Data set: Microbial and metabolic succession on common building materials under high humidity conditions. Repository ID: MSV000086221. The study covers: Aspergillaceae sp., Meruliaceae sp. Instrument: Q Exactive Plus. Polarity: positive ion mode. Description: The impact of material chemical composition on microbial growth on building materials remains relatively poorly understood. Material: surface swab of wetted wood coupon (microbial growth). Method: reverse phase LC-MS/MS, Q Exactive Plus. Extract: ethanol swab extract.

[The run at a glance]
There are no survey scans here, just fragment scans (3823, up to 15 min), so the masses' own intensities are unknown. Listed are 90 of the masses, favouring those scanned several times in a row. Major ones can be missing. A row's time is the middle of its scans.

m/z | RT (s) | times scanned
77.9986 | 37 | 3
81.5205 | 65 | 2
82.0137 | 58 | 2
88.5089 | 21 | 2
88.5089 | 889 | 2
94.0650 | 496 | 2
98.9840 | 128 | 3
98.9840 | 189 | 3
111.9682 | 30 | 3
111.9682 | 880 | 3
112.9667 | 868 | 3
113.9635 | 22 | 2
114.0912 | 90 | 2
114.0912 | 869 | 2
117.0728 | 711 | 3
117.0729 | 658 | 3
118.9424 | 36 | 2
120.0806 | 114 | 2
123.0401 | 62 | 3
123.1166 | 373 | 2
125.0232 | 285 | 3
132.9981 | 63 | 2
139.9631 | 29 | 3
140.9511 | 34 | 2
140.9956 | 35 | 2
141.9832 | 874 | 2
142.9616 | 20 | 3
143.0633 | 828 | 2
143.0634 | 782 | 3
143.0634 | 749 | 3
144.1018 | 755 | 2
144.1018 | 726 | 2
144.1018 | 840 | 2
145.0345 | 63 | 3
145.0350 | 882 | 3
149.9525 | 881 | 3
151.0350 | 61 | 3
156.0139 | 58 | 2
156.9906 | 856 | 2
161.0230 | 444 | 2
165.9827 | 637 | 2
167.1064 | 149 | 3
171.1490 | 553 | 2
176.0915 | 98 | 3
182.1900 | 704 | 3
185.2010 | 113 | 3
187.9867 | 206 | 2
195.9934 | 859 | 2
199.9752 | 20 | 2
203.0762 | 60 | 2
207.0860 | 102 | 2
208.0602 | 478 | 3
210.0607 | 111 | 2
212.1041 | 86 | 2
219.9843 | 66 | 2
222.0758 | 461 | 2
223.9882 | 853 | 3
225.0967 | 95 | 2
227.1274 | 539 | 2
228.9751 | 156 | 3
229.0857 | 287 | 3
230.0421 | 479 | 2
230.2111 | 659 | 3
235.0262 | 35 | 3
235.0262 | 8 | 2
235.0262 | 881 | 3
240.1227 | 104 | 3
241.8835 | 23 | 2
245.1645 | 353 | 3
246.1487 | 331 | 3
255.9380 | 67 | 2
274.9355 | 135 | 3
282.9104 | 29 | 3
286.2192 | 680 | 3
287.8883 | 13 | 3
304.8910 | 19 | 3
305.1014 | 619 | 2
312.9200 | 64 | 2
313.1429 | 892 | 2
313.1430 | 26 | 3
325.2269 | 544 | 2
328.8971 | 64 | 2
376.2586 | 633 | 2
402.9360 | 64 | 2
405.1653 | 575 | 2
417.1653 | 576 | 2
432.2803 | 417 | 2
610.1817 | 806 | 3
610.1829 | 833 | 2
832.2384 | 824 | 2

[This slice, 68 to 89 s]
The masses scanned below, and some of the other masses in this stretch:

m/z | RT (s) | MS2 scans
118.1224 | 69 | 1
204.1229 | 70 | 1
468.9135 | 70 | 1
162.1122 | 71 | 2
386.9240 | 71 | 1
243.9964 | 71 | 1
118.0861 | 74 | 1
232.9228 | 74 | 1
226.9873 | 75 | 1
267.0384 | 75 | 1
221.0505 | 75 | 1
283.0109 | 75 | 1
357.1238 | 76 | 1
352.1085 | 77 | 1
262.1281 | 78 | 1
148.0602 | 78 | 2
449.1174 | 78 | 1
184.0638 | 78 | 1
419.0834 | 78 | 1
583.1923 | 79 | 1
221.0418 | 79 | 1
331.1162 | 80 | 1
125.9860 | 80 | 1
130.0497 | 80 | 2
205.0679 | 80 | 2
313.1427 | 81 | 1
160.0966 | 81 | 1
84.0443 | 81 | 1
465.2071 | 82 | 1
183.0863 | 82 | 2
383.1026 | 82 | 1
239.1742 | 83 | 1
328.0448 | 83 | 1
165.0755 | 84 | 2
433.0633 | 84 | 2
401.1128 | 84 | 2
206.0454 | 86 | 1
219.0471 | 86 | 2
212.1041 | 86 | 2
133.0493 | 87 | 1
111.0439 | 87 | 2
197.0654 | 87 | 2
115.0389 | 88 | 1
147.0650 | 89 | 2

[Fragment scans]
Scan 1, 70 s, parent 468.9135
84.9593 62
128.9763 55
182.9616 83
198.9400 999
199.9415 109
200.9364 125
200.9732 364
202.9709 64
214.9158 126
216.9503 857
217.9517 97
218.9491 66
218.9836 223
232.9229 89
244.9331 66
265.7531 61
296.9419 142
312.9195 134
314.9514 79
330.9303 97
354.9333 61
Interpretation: Likely inorganic or metal-containing ion. (p = 0.80)

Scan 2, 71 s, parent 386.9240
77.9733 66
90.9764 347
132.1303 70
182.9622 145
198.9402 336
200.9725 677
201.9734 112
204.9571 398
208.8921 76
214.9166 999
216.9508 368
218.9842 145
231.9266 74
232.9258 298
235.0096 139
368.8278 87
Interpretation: Likely inorganic or metal-containing ion. (p = 0.80)

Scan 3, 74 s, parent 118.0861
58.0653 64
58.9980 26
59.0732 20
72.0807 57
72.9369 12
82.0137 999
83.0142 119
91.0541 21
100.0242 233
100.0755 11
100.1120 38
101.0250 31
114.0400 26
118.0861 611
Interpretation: Composition C5H12NO2+; not identified further. Much of the strong signal is not assigned to this ion.

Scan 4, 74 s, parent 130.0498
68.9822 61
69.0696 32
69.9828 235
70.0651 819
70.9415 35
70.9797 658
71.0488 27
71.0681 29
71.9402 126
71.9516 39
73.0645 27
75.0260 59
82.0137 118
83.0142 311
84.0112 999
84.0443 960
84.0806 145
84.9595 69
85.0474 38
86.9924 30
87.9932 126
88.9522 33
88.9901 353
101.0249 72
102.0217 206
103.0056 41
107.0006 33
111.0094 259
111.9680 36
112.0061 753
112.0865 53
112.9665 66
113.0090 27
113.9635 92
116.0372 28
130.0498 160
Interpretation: Ion C5H8NO3+, likely [M+H]+ of C5H7NO3; structure open. Much of the strong signal is not assigned to this ion.

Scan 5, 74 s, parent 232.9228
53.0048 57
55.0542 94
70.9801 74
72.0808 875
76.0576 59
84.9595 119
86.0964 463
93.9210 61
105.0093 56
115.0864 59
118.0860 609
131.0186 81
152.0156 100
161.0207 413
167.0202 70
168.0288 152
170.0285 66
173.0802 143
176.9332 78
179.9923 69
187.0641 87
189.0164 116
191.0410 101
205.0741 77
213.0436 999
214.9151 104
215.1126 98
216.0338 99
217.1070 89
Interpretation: No confident match or formula.

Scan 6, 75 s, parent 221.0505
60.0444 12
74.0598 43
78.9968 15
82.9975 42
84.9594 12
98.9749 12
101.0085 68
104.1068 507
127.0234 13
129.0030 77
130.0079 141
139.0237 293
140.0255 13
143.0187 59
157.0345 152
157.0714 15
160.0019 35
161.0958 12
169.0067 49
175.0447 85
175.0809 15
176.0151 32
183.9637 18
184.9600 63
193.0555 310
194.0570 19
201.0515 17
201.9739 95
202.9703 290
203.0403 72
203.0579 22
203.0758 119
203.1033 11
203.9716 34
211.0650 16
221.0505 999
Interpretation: Precursor loses H2O to 203.0403, CO to 193.0555, CH2O2 to 175.0447, CH2O2 + H2O to 157.0345.

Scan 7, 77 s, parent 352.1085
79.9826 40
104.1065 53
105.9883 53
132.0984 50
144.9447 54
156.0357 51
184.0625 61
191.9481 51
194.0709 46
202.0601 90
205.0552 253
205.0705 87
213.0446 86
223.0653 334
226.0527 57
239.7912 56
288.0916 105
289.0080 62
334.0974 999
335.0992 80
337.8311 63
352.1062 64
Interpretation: Precursor loses H2O to 334.0974, CH2O2 + H2O to 288.0916, C5H7NO3 to 223.0653. Small ions: 104.1065 C5H14NO+.

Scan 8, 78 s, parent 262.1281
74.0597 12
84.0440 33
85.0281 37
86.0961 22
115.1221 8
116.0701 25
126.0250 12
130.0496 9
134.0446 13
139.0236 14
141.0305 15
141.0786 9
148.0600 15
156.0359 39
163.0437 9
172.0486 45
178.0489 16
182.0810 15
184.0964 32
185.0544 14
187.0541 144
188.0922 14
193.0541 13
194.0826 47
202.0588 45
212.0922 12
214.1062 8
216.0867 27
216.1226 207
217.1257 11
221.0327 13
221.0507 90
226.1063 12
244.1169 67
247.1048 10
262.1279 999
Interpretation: Composition C11H20NO6+; not identified further. (p = 0.96). Likely class: Carboxylic acids and derivatives.
Peak formulas, by exact mass:
262.1279 = C11H20NO6+ (precursor)
244.1169 = C11H18NO5+
226.1063 = C11H16NO4+
216.1226 = C10H18NO4+
216.0867 = C9H14NO5+
214.1062 = C10H16NO4+
212.0922 = C10H14NO4+
188.0922 = C8H14NO4+
184.0964 = C9H14NO3+
182.0810 = C9H12NO3+
178.0489 = C9H8NO3+
148.0600 = C5H10NO4+
139.0236 = C3H7O6+
134.0446 = C4H8NO4+
130.0496 = C5H8NO3+
116.0701 = C5H10NO2+
86.0961 = C5H12N+
85.0281 = C4H5O2+
84.0440 = C4H6NO+
74.0597 = C3H8NO+

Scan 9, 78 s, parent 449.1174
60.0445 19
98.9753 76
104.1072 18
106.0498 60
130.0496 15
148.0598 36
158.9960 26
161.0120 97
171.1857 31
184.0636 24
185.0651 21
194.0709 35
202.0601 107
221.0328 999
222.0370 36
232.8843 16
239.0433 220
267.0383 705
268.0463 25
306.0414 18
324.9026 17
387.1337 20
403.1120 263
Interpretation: Precursor loses CH2O2 to 403.1120. Small ions: 106.0498 C3H8NO3+.

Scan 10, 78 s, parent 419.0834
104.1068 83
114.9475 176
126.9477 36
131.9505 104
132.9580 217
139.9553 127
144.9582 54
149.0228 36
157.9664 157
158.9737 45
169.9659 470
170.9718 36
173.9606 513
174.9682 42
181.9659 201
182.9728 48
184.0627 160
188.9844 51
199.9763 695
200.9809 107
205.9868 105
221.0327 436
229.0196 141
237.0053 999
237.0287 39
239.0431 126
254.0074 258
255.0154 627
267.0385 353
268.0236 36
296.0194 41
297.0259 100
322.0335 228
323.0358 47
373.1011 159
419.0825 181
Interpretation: Reads as iron adduct ion (FeC12H27O12+). This scan alone may not settle the call. (p = 0.78)

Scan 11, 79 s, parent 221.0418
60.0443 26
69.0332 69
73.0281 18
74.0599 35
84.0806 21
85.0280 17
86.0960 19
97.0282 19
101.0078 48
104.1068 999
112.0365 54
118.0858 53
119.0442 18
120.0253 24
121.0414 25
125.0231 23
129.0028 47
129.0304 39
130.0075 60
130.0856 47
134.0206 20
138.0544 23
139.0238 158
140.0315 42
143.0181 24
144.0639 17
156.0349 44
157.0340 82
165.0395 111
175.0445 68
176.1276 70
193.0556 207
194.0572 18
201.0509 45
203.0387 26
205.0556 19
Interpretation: No confident match or formula.

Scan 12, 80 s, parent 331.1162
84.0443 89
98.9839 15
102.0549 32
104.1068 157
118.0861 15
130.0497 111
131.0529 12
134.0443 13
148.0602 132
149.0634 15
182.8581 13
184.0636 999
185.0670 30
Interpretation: Candidate ion formulas, none certain: C12H20N4O5P+ 0.08. Small ions: 130.0497 C5H8NO3+, 104.1068 C5H14NO+, 84.0443 C4H6NO+.

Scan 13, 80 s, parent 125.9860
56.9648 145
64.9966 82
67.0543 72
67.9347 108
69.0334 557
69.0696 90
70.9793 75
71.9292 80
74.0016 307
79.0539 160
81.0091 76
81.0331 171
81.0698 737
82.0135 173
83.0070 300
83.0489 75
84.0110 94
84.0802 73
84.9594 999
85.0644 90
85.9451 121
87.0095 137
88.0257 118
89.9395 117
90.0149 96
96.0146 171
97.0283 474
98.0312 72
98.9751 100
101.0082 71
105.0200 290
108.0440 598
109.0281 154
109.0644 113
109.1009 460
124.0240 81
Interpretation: Likely inorganic or metal-containing ion. This scan alone may not settle the call. (p = 0.77)

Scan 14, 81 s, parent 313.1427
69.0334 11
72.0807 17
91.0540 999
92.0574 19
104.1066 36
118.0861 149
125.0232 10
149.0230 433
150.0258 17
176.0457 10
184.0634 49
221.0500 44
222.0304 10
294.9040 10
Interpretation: Benzyl butyl phthalate, CCCCOC(=O)c1ccccc1C(=O)OCc1ccccc1 or a close isomer (C19H20O4, [M+H]+). (p = 0.96). Likely class: Benzene and substituted derivatives.
Peak formulas, by exact mass:
149.0230 = C8H5O3+
91.0540 = C7H7+
Ranked candidates for C19H20O4 [M+H]+:
Benzyl butyl phthalate, CCCCOC(=O)c1ccccc1C(=O)OCc1ccccc1 (0.47)
something else (0.53)

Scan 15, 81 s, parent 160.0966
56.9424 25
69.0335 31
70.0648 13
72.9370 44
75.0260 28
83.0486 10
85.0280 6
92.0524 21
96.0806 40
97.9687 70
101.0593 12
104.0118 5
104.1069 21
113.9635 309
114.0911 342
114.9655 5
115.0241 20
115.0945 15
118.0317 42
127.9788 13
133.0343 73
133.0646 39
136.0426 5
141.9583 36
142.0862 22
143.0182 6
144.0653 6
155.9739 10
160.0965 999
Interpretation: Ion C7H14NO3+, likely [M+H]+ of C7H13NO3; structure open.

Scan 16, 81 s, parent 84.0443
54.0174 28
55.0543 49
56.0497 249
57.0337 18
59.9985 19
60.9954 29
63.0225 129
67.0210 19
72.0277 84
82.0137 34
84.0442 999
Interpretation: Composition C4H6NO+; not identified further. May be an in-source fragment.

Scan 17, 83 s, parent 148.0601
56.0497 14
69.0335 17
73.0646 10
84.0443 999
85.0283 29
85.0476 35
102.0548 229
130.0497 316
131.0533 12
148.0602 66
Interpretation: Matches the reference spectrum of glutamic acid. Formula C5H9NO4, ion [M+H]+, structure NC(CCC(=O)O)C(=O)O. No standard was run, so an isomer is possible. (Carboxylic acids and derivatives).
Peak formulas, by exact mass:
148.0602 = C5H10NO4+ (precursor)
130.0497 = C5H8NO3+
102.0548 = C4H8NO2+
85.0283 = C4H5O2+
84.0443 = C4H6NO+
56.0497 = C3H6N+

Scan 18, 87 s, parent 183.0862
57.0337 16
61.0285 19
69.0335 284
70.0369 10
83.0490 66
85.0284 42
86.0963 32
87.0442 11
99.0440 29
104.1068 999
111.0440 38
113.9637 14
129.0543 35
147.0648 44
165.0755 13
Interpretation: [M+H]+ of C6H14O6; probably Mannitol, OCC(O)C(O)C(O)C(O)CO or a near isomer. Much of the strong signal is not assigned to this ion.

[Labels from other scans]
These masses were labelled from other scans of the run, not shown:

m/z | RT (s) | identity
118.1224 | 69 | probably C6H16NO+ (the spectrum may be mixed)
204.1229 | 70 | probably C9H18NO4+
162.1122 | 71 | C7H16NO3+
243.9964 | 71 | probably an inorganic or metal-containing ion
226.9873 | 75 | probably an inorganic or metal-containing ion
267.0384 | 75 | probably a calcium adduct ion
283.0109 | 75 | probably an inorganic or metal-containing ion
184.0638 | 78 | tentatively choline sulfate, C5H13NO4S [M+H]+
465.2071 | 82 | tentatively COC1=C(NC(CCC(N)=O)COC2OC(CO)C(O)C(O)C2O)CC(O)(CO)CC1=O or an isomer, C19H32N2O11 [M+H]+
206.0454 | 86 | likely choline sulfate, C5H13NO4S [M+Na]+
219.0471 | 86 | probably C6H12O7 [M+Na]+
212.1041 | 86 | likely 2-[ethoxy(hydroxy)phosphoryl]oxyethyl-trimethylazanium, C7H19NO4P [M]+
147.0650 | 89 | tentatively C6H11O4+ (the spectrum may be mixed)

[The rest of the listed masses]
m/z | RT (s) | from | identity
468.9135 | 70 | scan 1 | probably an inorganic or metal-containing ion
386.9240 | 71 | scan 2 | probably an inorganic or metal-containing ion
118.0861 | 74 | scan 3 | probably C5H12NO2+ (the spectrum may be mixed)
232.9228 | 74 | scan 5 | not assigned
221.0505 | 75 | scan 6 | not assigned
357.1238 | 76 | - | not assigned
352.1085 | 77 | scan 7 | not assigned
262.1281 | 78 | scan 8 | C11H20NO6+
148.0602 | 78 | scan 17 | putatively glutamic acid, C5H9NO4 [M+H]+
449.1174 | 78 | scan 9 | not assigned
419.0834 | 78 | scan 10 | probably an iron adduct ion
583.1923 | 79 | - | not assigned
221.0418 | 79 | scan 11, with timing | probably [M+K]+ of the molecule that gives 183.0863 (likely Mannitol or an isomer)
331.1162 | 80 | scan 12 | not assigned
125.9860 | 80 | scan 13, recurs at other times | probably an inorganic or metal-containing ion (perhaps background, or a peak's tail)
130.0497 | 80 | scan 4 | probably C5H7NO3 [M+H]+ (the spectrum may be mixed)
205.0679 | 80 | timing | probably [M+Na]+ of the molecule that gives 183.0863 (likely Mannitol or an isomer)
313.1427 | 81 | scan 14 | Benzyl butyl phthalate or an isomer, C19H20O4 [M+H]+, usually a lab contaminant
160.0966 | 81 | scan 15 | probably C7H13NO3 [M+H]+
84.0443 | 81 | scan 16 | probably C4H6NO+
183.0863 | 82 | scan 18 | likely Mannitol or an isomer, C6H14O6 [M+H]+ (the spectrum may be mixed)
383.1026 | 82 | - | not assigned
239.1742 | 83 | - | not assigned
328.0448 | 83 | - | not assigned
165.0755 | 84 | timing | probably [M+H-H2O]+ of the molecule that gives 183.0863 (likely Mannitol or an isomer)
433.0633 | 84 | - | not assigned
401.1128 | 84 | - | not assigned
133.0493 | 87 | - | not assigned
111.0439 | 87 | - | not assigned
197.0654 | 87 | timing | probably [M+H]+ of the molecule that gives 219.0471 (C6H12O7)
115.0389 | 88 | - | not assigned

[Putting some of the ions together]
- At 82 s, 4 masses probably come from one molecule, likely Mannitol or an isomer (C6H14O6): 183.0863 [M+H]+, 205.0679 [M+Na]+, 221.0418 [M+K]+ and 165.0755 [M+H-H2O]+.
- At 86 s, 2 masses probably come from one molecule, C6H12O7: 219.0471 [M+Na]+ and 197.0654 [M+H]+.